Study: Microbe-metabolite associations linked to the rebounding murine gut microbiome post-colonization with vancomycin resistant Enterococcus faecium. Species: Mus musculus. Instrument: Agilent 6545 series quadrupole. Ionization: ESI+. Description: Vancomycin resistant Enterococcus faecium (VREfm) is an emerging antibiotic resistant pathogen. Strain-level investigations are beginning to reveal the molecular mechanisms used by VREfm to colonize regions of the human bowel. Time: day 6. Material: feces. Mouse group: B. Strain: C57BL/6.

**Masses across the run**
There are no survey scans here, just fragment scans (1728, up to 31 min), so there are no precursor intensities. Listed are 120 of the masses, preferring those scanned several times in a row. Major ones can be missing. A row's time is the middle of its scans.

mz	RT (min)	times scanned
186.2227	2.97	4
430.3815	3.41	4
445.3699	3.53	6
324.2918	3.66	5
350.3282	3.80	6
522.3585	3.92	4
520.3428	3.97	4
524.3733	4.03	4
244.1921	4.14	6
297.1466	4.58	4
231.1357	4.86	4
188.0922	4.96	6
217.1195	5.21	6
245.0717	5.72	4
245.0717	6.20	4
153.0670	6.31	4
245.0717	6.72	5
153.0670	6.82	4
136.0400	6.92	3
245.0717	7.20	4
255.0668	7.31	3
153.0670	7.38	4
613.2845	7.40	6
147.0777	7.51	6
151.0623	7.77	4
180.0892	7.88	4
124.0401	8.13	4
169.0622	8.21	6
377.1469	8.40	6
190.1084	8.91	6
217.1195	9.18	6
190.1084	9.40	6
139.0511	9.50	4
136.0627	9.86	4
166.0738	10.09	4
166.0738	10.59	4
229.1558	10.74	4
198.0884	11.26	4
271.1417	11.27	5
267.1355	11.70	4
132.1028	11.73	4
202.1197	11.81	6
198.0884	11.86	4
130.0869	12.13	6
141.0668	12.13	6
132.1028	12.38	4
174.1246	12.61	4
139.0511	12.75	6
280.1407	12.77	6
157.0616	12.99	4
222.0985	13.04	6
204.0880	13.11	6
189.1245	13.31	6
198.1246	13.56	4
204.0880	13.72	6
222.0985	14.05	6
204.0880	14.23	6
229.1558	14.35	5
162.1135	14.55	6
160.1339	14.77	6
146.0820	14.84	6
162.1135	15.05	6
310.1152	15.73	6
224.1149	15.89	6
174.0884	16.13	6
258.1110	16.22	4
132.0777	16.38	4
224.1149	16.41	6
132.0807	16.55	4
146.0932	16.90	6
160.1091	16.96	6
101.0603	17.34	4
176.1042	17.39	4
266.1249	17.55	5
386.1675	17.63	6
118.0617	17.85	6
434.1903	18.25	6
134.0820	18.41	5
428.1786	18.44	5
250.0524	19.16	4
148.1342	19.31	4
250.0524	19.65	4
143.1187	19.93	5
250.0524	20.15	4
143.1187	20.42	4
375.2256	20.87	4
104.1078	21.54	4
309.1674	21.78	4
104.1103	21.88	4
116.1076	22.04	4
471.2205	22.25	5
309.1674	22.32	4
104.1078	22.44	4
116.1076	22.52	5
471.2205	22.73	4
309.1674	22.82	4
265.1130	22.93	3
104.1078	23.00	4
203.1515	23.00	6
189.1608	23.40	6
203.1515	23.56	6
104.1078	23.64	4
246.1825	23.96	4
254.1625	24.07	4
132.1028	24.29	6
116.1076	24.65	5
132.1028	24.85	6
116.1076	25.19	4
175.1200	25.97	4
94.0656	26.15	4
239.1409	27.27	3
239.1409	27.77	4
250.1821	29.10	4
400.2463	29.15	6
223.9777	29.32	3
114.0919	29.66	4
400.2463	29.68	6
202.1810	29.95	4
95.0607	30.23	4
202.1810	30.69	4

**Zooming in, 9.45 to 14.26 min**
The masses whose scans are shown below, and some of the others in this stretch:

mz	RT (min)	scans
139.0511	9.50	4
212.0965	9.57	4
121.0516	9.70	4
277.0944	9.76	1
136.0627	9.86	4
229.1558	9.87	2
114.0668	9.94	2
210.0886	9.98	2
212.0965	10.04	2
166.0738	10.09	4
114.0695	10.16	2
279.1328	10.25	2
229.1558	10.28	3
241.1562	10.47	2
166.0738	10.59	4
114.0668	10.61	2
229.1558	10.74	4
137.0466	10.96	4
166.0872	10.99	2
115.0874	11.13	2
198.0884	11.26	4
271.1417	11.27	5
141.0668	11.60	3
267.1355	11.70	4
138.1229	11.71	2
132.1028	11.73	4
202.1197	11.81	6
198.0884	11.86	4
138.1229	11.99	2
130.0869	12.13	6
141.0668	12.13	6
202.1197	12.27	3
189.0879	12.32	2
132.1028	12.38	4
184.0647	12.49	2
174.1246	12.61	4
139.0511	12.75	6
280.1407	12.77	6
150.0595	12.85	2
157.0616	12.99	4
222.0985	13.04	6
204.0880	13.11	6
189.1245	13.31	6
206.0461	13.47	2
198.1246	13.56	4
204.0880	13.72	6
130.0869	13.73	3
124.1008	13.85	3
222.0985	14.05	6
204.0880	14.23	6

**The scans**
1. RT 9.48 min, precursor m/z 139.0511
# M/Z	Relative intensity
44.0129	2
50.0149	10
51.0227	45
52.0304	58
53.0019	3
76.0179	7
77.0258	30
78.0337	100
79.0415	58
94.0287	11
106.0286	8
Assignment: [M+H]+ of C6H6N2O2; best candidate, uncertain: Nicotinamide N-oxide, NC(=O)c1ccc[n+]([O-])c1. (p = 0.60). Likely class: Pyridines and derivatives.
Candidates, with the chance of each:
- Nicotinamide N-oxide, NC(=O)c1ccc[n+]([O-])c1 as [M+H]+: 0.60
- 1-aminopyridin-1-ium-4-carboxylic acid, N[n+]1ccc(C(=O)O)cc1 as [M+H]+: 0.07
- 1-oxidopyridin-1-ium-4-carboxamide, NC(=O)c1cc[n+]([O-])cc1 as [M+H]+: 0.03
- not listed: 0.30
Annotated peaks:
- 50.0149 = C4H2+•
- 51.0227 = C4H3+ loss of C2H4N2O2
- 77.0258 = C5H3N+•
- 78.0337 = C5H4N+ loss of CH3NO2
- 79.0415 = C5H5N+•
- 94.0287 = C5H4NO+ loss of CH3NO

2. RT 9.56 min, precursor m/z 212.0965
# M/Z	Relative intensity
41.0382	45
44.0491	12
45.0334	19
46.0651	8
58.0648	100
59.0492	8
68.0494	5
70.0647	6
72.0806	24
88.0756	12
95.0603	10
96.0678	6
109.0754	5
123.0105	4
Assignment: Likely C[N+](C)(CCO)CCCS(=O)(=O)[O-] (C7H18NO4S, [M]+). (p = 0.81). Likely class: Organic sulfonic acids and derivatives.
Candidates for C7H17NO4S [M]+, with the chance of each:
- C[N+](C)(CCO)CCCS(=O)(=O)[O-]: 0.81
- not listed: 0.19
Annotated peaks:
- 41.0382 = C3H5+
- 44.0491 = C2H6N+
- 45.0334 = C2H5O+
- 46.0651 = C2H8N+
- 58.0648 = C3H8N+ dimethyliminium
- 59.0492 = C3H7O+
- 68.0494 = C4H6N+
- 70.0647 = C4H8N+
- 72.0806 = C4H10N+
- 88.0756 = C4H10NO+
- 123.0105 = C3H7O3S+ loss of C4H11NO

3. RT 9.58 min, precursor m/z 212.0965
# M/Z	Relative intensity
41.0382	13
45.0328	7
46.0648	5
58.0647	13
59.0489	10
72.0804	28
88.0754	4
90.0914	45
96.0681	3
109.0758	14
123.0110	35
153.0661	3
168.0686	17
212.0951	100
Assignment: Ion formula C7H18NO4S+; adduct and structure open. (p = 1.00). Likely class: Organic sulfonic acids and derivatives.
Annotated peaks:
- 41.0382 = C3H5+
- 45.0328 = C2H5O+
- 46.0648 = C2H8N+
- 58.0647 = C3H8N+
- 59.0489 = C3H7O+
- 72.0804 = C4H10N+
- 88.0754 = C4H10NO+
- 90.0914 = C4H12NO+
- 123.0110 = C3H7O3S+ loss of C4H11NO
- 168.0686 = C5H14NO3S+ loss of C2H4O
- 212.0951 = C7H18NO4S+ precursor

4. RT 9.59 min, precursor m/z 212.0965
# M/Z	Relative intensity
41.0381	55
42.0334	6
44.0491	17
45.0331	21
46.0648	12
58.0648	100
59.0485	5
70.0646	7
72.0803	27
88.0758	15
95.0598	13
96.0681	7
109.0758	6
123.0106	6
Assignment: Likely C[N+](C)(CCO)CCCS(=O)(=O)[O-] (C7H18NO4S, [M]+). (p = 0.81). Likely class: Organic sulfonic acids and derivatives.
Candidates for C7H17NO4S [M]+, with the chance of each:
- C[N+](C)(CCO)CCCS(=O)(=O)[O-]: 0.81
- not listed: 0.19
Annotated peaks:
- 41.0381 = C3H5+
- 42.0334 = C2H4N+
- 44.0491 = C2H6N+
- 45.0331 = C2H5O+
- 46.0648 = C2H8N+
- 58.0648 = C3H8N+ dimethyliminium
- 59.0485 = C3H7O+
- 70.0646 = C4H8N+
- 72.0803 = C4H10N+
- 88.0758 = C4H10NO+
- 123.0106 = C3H7O3S+ loss of C4H11NO

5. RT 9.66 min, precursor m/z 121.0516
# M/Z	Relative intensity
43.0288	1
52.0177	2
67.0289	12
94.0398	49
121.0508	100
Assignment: Likely Purine, c1ncc2nc[nH]c2n1 (C5H4N4, [M+H]+). (p = 0.86).
Candidates for C5H4N4 [M+H]+, with the chance of each:
- Purine, c1ncc2nc[nH]c2n1: 0.86
- not listed: 0.14
Annotated peaks:
- 52.0177 = C3H2N+ loss of C2H3N3
- 67.0289 = C3H3N2+ loss of C2H2N2
- 94.0398 = C4H4N3+ loss of HCN
- 121.0508 = C5H5N4+ precursor

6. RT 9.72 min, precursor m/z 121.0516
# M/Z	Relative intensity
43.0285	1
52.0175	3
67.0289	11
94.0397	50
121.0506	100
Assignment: Likely Purine, c1ncc2nc[nH]c2n1 (C5H4N4, [M+H]+). (p = 0.86).
Candidates for C5H4N4 [M+H]+, with the chance of each:
- Purine, c1ncc2nc[nH]c2n1: 0.86
- not listed: 0.14
Annotated peaks:
- 52.0175 = C3H2N+ loss of C2H3N3
- 67.0289 = C3H3N2+ loss of C2H2N2
- 94.0397 = C4H4N3+ loss of HCN
- 121.0506 = C5H5N4+ precursor

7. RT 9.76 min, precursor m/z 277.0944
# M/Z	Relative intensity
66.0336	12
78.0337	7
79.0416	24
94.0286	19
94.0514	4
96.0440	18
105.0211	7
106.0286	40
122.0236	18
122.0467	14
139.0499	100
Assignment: Tentative composition C12H13N4O4+. (p = 0.87).
Annotated peaks:
- 66.0336 = C4H4N+
- 78.0337 = C5H4N+
- 79.0416 = C5H5N+•
- 94.0286 = C5H4NO+
- 96.0440 = C5H6NO+
- 106.0286 = C6H4NO+
- 122.0236 = C6H4NO2+
- 122.0467 = C6H6N2O+•
- 139.0499 = C6H7N2O2+

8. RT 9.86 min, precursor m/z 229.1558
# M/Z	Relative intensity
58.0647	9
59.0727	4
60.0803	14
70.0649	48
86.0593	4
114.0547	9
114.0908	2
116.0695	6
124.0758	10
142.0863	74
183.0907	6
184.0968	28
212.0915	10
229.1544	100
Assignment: Likely Tmap, CC(C(=O)N1CCCC1C(=O)[O-])[N+](C)(C)C (C11H21N2O3, [M]+). (p = 0.77). Likely class: Carboxylic acids and derivatives.
Candidates for C11H20N2O3 [M]+, with the chance of each:
- Tmap, CC(C(=O)N1CCCC1C(=O)[O-])[N+](C)(C)C: 0.77
- not listed: 0.23
Annotated peaks:
- 58.0647 = C3H8N+
- 60.0803 = C3H10N+ protonated trimethylamine
- 70.0649 = C4H8N+ pyrrolinium (proline/pyrrolidine immonium)
- 86.0593 = C4H8NO+
- 114.0547 = C5H8NO2+
- 116.0695 = C5H10NO2+
- 124.0758 = C7H10NO+
- 142.0863 = C7H12NO2+ loss of C4H9NO
- 184.0968 = C9H14NO3+ loss of C2H7N
- 229.1544 = C11H21N2O3+ precursor

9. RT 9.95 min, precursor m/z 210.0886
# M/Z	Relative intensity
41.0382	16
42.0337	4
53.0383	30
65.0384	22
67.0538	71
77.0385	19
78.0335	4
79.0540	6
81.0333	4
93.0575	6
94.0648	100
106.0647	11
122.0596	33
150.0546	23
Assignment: Likely formula C9H11N3O3 ([M+H]+, ion C9H12N3O3+). (p = 0.98).
Annotated peaks:
- 41.0382 = C3H5+
- 42.0337 = C2H4N+
- 53.0383 = C4H5+
- 65.0384 = C5H5+
- 67.0538 = C5H7+
- 77.0385 = C6H5+
- 79.0540 = C6H7+
- 94.0648 = C6H8N+
- 106.0647 = C7H8N+
- 122.0596 = C7H8NO+ loss of C2H4N2O2
- 150.0546 = C8H8NO2+ loss of CH4N2O

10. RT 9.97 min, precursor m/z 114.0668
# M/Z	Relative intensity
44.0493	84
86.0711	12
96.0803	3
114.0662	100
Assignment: [M+H]+ of C4H7N3O; best candidate, uncertain: Creatinine, CN1CC(=O)NC1=N. (p = 0.70).
Candidates for C4H7N3O [M+H]+, with the chance of each:
- Creatinine, CN1CC(=O)NC1=N: 0.70
- not listed: 0.30
Annotated peaks:
- 44.0493 = C2H6N+ loss of C2H2N2O
- 86.0711 = C3H8N3+ loss of CO
- 114.0662 = C4H8N3O+ precursor

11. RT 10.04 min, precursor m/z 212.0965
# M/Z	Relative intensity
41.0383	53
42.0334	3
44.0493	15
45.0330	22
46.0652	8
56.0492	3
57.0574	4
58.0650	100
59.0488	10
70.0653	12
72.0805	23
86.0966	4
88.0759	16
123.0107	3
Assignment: Likely C[N+](C)(CCO)CCCS(=O)(=O)[O-] (C7H18NO4S, [M]+). (p = 0.81). Likely class: Organic sulfonic acids and derivatives.
Candidates for C7H17NO4S [M]+, with the chance of each:
- C[N+](C)(CCO)CCCS(=O)(=O)[O-]: 0.81
- not listed: 0.19
Annotated peaks:
- 41.0383 = C3H5+
- 44.0493 = C2H6N+
- 45.0330 = C2H5O+
- 46.0652 = C2H8N+
- 58.0650 = C3H8N+ dimethyliminium
- 59.0488 = C3H7O+
- 70.0653 = C4H8N+
- 72.0805 = C4H10N+
- 86.0966 = C5H12N+
- 88.0759 = C4H10NO+

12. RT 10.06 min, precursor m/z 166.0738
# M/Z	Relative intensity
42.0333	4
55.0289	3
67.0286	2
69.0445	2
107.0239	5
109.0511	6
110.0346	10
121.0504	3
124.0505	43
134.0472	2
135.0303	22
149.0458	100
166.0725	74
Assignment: [M+H]+ of C6H7N5O; a weak lead is 1-Methylguanine, Cn1c(N)nc2nc[nH]c2c1=O or something close to it. (p = 0.63). Likely class: Imidazopyrimidines.
Candidates for C6H7N5O [M+H]+, with the chance of each:
- 1-Methylguanine, Cn1c(N)nc2nc[nH]c2c1=O: 0.28
- O6-MeG, COc1nc(N)nc2nc[nH]c12: 0.12
- Cn1c(=O)[nH]c2[nH]cnc2c1=N: 0.12
- not listed: 0.48
Annotated peaks:
- 42.0333 = C2H4N+
- 107.0239 = C5H3N2O+ loss of CH5N3
- 109.0511 = C4H5N4+ loss of C2H3NO
- 110.0346 = C4H4N3O+ loss of C2H4N2
- 124.0505 = C5H6N3O+ loss of CH2N2
- 135.0303 = C5H3N4O+ loss of CH5N
- 149.0458 = C6H5N4O+ loss of NH3
- 166.0725 = C6H8N5O+ precursor

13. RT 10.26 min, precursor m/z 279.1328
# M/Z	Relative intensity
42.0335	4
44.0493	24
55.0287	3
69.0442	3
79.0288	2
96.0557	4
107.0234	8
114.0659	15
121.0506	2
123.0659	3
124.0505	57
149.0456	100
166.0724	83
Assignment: Fragments with one fitting formula: 166.0724 C6H8N5O+, 114.0659 C4H8N3O+, 107.0234 C5H3N2O+, 44.0493 C2H6N+.

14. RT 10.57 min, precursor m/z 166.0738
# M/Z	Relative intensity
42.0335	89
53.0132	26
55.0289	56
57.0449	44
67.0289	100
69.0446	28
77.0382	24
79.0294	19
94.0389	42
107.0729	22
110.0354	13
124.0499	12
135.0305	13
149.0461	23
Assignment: Likely formula C6H7N5O ([M+H]+, ion C6H8N5O+). (p = 0.97). Likely class: Imidazopyrimidines.
Candidates for C6H7N5O [M+H]+, with the chance of each:
- 7-MeG, Cn1cnc2nc(N)nc(O)c21: 0.26
- 9-Methylguanine, Cn1cnc2c(O)nc(N)nc21: 0.22
- not listed: 0.52
Annotated peaks:
- 42.0335 = C2H4N+
- 53.0132 = C2HN2+
- 55.0289 = C2H3N2+
- 57.0449 = C2H5N2+
- 67.0289 = C3H3N2+ loss of C3H5N3O
- 69.0446 = C3H5N2+ loss of C3H3N3O
- 79.0294 = C4H3N2+ loss of C2H5N3O
- 94.0389 = C4H4N3+ loss of C2H4N2O
- 110.0354 = C4H4N3O+ loss of C2H4N2
- 124.0499 = C5H6N3O+ loss of CH2N2
- 135.0305 = C5H3N4O+ loss of CH5N
- 149.0461 = C6H5N4O+ loss of NH3

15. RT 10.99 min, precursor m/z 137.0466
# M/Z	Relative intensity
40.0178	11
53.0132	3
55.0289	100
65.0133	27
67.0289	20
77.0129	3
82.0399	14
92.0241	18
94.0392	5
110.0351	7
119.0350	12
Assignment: [M+H]+ of Hypoxanthine (C5H4N4O); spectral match. Oc1ncnc2[nH]cnc12.
Annotated peaks:
- 40.0178 = C2H2N+ loss of C3H3N3O
- 53.0132 = C2HN2+ loss of C3H4N2O
- 55.0289 = C2H3N2+ loss of C3H2N2O
- 65.0133 = C3HN2+ loss of C2H4N2O
- 67.0289 = C3H3N2+ loss of C2H2N2O
- 77.0129 = C4HN2+ loss of CH4N2O
- 82.0399 = C3H4N3+ loss of C2HNO
- 92.0241 = C4H2N3+ loss of CH3NO
- 94.0392 = C4H4N3+ loss of HNCO
- 110.0351 = C4H4N3O+ loss of HCN
- 119.0350 = C5H3N4+ loss of H2O

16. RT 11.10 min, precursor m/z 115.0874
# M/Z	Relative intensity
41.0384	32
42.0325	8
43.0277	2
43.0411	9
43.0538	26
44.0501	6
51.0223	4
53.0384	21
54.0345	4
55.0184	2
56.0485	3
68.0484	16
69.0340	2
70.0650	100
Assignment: Ion formula C5H11N2O+; adduct and structure open. (p = 1.00). Likely class: Carboxylic acids and derivatives.
Annotated peaks:
- 41.0384 = C3H5+ loss of C2H6N2O
- 43.0538 = C3H7+ loss of C2H4N2O
- 44.0501 = C2H6N+ loss of C3H5NO
- 51.0223 = C4H3+
- 53.0384 = C4H5+ loss of CH6N2O
- 54.0345 = C3H4N+ loss of C2H7NO
- 68.0484 = C4H6N+ loss of CH5NO
- 70.0650 = C4H8N+ loss of CH3NO

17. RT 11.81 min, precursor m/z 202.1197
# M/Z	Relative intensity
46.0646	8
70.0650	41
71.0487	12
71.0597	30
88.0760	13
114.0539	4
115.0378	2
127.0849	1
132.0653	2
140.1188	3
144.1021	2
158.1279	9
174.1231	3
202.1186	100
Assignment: [M+H]+ of C8H15N3O3; best candidate, uncertain: 2-Oxo-5-(3,3-dimethylguanidine-1-yl)pentanoic acid, CN(C)C(N)=NCCCC(=O)C(=O)O. (p = 0.60). Likely class: Carboxylic acids and derivatives.
Candidates for C8H15N3O3 [M+H]+, with the chance of each:
- 2-Oxo-5-(3,3-dimethylguanidine-1-yl)pentanoic acid, CN(C)C(N)=NCCCC(=O)C(=O)O: 0.60
- 5-(3,3'-dimethylguanidino)-2-oxopentanoate, CN=C(NC)NCCCC(=O)C(=O)O: 0.33
- not listed: 0.07
Annotated peaks:
- 46.0646 = C2H8N+
- 70.0650 = C4H8N+
- 71.0487 = C4H7O+
- 71.0597 = C3H7N2+
- 88.0760 = C4H10NO+
- 114.0539 = C5H8NO2+ loss of C3H8N2O
- 140.1188 = C7H14N3+ loss of CH2O3
- 144.1021 = C7H14NO2+ loss of CH2N2O
- 158.1279 = C7H16N3O+ loss of CO2
- 174.1231 = C7H16N3O2+ loss of CO
- 202.1186 = C8H16N3O3+ precursor

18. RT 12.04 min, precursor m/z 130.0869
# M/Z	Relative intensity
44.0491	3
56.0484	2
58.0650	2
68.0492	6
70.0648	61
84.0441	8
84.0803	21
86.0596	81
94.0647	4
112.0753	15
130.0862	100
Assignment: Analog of 4-(2-Hydroxyethyl)morpholine (OCCN1CCOCC1); mass difference -2.0157, -H2. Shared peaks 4, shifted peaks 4. So [M+H]+ of C6H11NO2. The formula is firmer than the structure.
Annotated peaks:
- 44.0491 = C2H6N+ loss of C4H6O2
- 58.0650 = C3H8N+ loss of C3H4O2
- 68.0492 = C4H6N+ loss of C2H6O2
- 70.0648 = C4H8N+ loss of C2H4O2
- 84.0803 = C5H10N+ loss of CH2O2
- 86.0596 = C4H8NO+ loss of C2H4O
- 112.0753 = C6H10NO+ loss of H2O
- 130.0862 = C6H12NO2+ precursor

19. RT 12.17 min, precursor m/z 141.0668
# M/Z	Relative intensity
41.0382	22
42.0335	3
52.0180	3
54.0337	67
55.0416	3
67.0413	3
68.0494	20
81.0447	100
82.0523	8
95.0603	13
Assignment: Likely formula C6H8N2O2 ([M+H]+, ion C6H9N2O2+). (p = 1.00).
Candidates for C6H8N2O2 [M+H]+, with the chance of each:
- imidazole propionate, O=C(O)CCc1c[nH]cn1: 0.39
- O=C(O)CC1C=CNC=N1 (in silico): 0.05
- 2-(1,2-dihydropyrazin-2-yl)acetic acid, O=C(O)CC1C=NC=CN1: 0.04
- not listed: 0.52
Annotated peaks:
- 41.0382 = C3H5+
- 54.0337 = C3H4N+ loss of C3H5NO2
- 68.0494 = C4H6N+ loss of C2H3NO2
- 81.0447 = C4H5N2+ loss of C2H4O2
- 95.0603 = C5H7N2+ loss of CH2O2

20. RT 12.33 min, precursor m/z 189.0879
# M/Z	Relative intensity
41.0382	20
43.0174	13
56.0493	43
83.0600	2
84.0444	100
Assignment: Aceglutamide, C7H12N2O4, [M+H]+, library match (level 2). SMILES CC(O)=NC(CCC(=N)O)C(=O)O Stereochemistry is not determined.
Annotated peaks:
- 41.0382 = C3H5+
- 43.0174 = C2H3O+
- 56.0493 = C3H6N+
- 83.0600 = C4H7N2+
- 84.0444 = C4H6NO+

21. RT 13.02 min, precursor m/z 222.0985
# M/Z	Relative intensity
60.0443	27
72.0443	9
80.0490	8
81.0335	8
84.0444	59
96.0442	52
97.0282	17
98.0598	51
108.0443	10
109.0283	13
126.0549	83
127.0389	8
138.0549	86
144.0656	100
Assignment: Likely formula C8H15NO6 ([M+H]+, ion C8H16NO6+). (p = 1.00). Likely class: Organooxygen compounds.
Candidates for C8H15NO6 [M+H]+, with the chance of each:
- N-acetylglucosamine, CC(=O)NC1C(O)OC(CO)C(O)C1O: 0.38
- N-Acetyl-D-Mannosamine, CC(=O)NC(C=O)C(O)C(O)C(O)CO: 0.11
- CC(=O)NC(C(=O)C(O)CO)C(O)CO: 0.04
- not listed: 0.47
Annotated peaks:
- 60.0443 = C2H6NO+
- 72.0443 = C3H6NO+
- 80.0490 = C5H6N+
- 81.0335 = C5H5O+
- 84.0444 = C4H6NO+
- 96.0442 = C5H6NO+
- 97.0282 = C5H5O2+
- 98.0598 = C5H8NO+
- 108.0443 = C6H6NO+
- 109.0283 = C6H5O2+
- 126.0549 = C6H8NO2+
- 127.0389 = C6H7O3+
- 138.0549 = C7H8NO2+
- 144.0656 = C6H10NO3+ loss of C2H6O3

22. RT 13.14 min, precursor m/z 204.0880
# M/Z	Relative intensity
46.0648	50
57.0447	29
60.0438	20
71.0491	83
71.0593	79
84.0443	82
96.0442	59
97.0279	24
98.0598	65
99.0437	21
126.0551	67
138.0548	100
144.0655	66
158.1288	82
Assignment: Appears at about the same time as scan 21, and together they fit one molecule, C8H15NO6, as [M+H]+ there and [M+H-H2O]+ here. [M+H-H2O]+ of C8H15NO6; probably N-acetylglucosamine, CC(=O)NC1C(O)OC(CO)C(O)C1O or a near isomer. (p = 0.83).
Candidates, with the chance of each:
- N-acetylglucosamine, CC(=O)NC1C(O)OC(CO)C(O)C1O as [M+H-H2O]+: 0.48
- N-Acetyl-D-Mannosamine, CC(=O)NC(C=O)C(O)C(O)C(O)CO as [M+H-H2O]+: 0.17
- CC(=O)NC1C2OCC(O2)C(O)C1O as [M+H]+: 0.06
- CC(=O)NC1C(O)C(O)OC(CO)C1O as [M+H-H2O]+: 0.06
- not listed: 0.23
Annotated peaks:
- 46.0648 = C2H8N+
- 60.0438 = C2H6NO+
- 71.0491 = C4H7O+
- 84.0443 = C4H6NO+
- 96.0442 = C5H6NO+
- 97.0279 = C5H5O2+
- 98.0598 = C5H8NO+
- 99.0437 = C5H7O2+
- 126.0551 = C6H8NO2+ loss of C2H6O3
- 138.0548 = C7H8NO2+
- 144.0655 = C6H10NO3+ loss of C2H4O2

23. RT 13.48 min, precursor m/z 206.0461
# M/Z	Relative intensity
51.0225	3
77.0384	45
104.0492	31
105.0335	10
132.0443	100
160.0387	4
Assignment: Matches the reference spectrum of xanthurenic acid. Formula C10H7NO4, ion [M+H]+, structure O=C(O)c1cc(=O)c2cccc(O)c2[nH]1.
Annotated peaks:
- 51.0225 = C4H3+
- 77.0384 = C6H5+ phenyl
- 104.0492 = C7H6N+
- 105.0335 = C7H5O+
- 132.0443 = C8H6NO+ loss of C2H2O3
- 160.0387 = C9H6NO2+ loss of CH2O2

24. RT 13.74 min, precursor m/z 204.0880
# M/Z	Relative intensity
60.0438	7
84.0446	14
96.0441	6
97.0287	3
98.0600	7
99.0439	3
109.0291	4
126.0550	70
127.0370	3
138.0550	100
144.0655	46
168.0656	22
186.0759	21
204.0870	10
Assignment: N-acetylglucosamine, C8H15NO6, [M+H-H2O]+, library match (level 2). SMILES CC(=O)NC1C(O)OC(CO)C(O)C1O Could also be N-Acetyl-D-Mannosamine (CC(=O)NC(C=O)C(O)C(O)C(O)CO). Class: Organic oxygen compounds > Organooxygen compounds.
Annotated peaks:
- 60.0438 = C2H6NO+
- 84.0446 = C4H6NO+
- 96.0441 = C5H6NO+
- 97.0287 = C5H5O2+
- 98.0600 = C5H8NO+
- 99.0439 = C5H7O2+
- 109.0291 = C6H5O2+
- 126.0550 = C6H8NO2+ loss of C2H6O3
- 138.0550 = C7H8NO2+
- 144.0655 = C6H10NO3+ loss of C2H4O2
- 168.0656 = C8H10NO3+ loss of 2 H2O
- 186.0759 = C8H12NO4+ loss of H2O
- 204.0870 = C8H14NO5+ precursor

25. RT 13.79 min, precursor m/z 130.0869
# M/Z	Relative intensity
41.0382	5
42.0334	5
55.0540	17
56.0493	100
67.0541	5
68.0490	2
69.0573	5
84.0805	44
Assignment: Likely formula C6H11NO2 ([M+H]+, ion C6H12NO2+). (p = 1.00). Likely class: Carboxylic acids and derivatives.
Candidates for C6H11NO2 [M+H]+, with the chance of each:
- Pipecolic acid, O=C(O)C1CCCCN1: 0.42
- 3-propylaziridine-2-carboxylic acid, CCCC1NC1C(=O)O: 0.03
- not listed: 0.55
Annotated peaks:
- 41.0382 = C3H5+ loss of C3H7NO2
- 42.0334 = C2H4N+ loss of C4H8O2
- 55.0540 = C4H7+ loss of C2H5NO2
- 56.0493 = C3H6N+ loss of C3H6O2
- 67.0541 = C5H7+ loss of CH5NO2
- 84.0805 = C5H10N+ loss of CH2O2

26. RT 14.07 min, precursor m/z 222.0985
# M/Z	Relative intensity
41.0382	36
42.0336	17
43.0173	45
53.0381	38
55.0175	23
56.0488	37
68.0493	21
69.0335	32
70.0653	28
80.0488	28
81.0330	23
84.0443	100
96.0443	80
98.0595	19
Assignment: Likely formula C8H15NO6 ([M+H]+, ion C8H16NO6+). (p = 1.00). Likely class: Organooxygen compounds.
Candidates for C8H15NO6 [M+H]+, with the chance of each:
- N-Acetyl-D-Mannosamine, CC(=O)NC(C=O)C(O)C(O)C(O)CO: 0.19
- N-acetylglucosamine, CC(=O)NC1C(O)OC(CO)C(O)C1O: 0.16
- not listed: 0.65
Annotated peaks:
- 41.0382 = C3H5+
- 42.0336 = C2H4N+
- 43.0173 = C2H3O+
- 53.0381 = C4H5+
- 55.0175 = C3H3O+
- 56.0488 = C3H6N+
- 68.0493 = C4H6N+
- 69.0335 = C4H5O+
- 70.0653 = C4H8N+
- 80.0488 = C5H6N+
- 81.0330 = C5H5O+
- 84.0443 = C4H6NO+
- 96.0443 = C5H6NO+
- 98.0595 = C5H8NO+

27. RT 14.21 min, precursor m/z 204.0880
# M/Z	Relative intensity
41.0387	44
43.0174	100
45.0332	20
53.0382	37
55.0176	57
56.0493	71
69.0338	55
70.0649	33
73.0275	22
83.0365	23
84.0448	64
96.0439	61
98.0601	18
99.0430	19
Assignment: Ion formula C8H14NO5+; adduct and structure open. (p = 1.00).
Annotated peaks:
- 41.0387 = C3H5+
- 43.0174 = C2H3O+
- 45.0332 = C2H5O+
- 53.0382 = C4H5+
- 55.0176 = C3H3O+
- 56.0493 = C3H6N+
- 69.0338 = C4H5O+
- 70.0649 = C4H8N+
- 73.0275 = C3H5O2+
- 84.0448 = C4H6NO+
- 96.0439 = C5H6NO+
- 98.0601 = C5H8NO+
- 99.0430 = C5H7O2+

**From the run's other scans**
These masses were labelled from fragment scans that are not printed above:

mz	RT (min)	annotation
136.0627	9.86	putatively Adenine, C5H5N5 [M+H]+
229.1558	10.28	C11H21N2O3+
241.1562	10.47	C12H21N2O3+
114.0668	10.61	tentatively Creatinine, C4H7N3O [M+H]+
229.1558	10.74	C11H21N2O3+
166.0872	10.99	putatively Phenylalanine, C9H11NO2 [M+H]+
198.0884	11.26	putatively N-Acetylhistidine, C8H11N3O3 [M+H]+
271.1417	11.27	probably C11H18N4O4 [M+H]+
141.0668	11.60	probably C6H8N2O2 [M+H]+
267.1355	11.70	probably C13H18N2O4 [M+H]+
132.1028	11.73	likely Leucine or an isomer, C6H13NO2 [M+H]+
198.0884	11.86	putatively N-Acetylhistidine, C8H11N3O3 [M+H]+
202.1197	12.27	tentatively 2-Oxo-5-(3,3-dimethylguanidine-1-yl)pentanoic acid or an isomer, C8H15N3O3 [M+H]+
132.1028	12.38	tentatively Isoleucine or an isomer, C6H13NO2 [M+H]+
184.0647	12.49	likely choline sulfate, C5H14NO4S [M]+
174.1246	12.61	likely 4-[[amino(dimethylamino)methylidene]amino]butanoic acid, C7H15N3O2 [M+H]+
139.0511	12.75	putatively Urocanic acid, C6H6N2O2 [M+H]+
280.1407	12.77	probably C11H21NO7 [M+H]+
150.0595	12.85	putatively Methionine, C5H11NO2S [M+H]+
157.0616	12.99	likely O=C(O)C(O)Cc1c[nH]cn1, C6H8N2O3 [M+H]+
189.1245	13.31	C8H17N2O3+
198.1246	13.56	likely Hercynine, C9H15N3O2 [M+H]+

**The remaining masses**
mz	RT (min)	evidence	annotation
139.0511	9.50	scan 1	tentatively Nicotinamide N-oxide, C6H6N2O2 [M+H]+
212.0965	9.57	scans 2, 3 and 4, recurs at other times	likely C[N+](C)(CCO)CCCS(=O)(=O)[O-], C7H18NO4S [M]+, usually a lab contaminant (perhaps background, or a peak's tail)
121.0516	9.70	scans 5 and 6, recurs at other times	likely Purine, C5H4N4 [M+H]+ (perhaps background, or a peak's tail)
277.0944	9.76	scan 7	tentatively C12H13N4O4+
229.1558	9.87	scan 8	likely Tmap, C11H21N2O3 [M]+
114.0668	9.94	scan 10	tentatively Creatinine, C4H7N3O [M+H]+
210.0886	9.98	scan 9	probably C9H11N3O3 [M+H]+
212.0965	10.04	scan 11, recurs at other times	likely C[N+](C)(CCO)CCCS(=O)(=O)[O-], C7H18NO4S [M]+, usually a lab contaminant (perhaps background, or a peak's tail)
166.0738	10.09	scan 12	tentatively 1-Methylguanine or an isomer, C6H7N5O [M+H]+
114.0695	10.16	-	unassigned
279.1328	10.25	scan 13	unassigned
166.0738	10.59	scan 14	probably C6H7N5O [M+H]+
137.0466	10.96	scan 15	putatively Hypoxanthine, C5H4N4O [M+H]+
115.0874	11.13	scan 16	C5H11N2O+
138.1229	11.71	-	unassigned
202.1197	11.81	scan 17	tentatively 2-Oxo-5-(3,3-dimethylguanidine-1-yl)pentanoic acid, C8H15N3O3 [M+H]+
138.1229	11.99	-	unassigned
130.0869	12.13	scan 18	probably C6H11NO2 [M+H]+
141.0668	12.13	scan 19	probably C6H8N2O2 [M+H]+
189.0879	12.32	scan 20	putatively Aceglutamide, C7H12N2O4 [M+H]+
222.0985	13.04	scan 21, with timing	probably [M+H]+ of the molecule that gives 204.0880 (likely N-acetylglucosamine or an isomer)
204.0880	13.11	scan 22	likely N-acetylglucosamine or an isomer, C8H15NO6 [M+H-H2O]+
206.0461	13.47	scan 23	putatively xanthurenic acid, C10H7NO4 [M+H]+
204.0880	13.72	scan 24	putatively N-acetylglucosamine or an isomer, C8H15NO6 [M+H-H2O]+
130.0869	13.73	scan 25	probably C6H11NO2 [M+H]+
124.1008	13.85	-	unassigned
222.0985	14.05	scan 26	probably C8H15NO6 [M+H]+
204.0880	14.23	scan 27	C8H14NO5+

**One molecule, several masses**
- At 13.11 min, 2 masses probably come from one molecule, likely N-acetylglucosamine or an isomer (C8H15NO6): 204.0880 [M+H-H2O]+ and 222.0985 [M+H]+.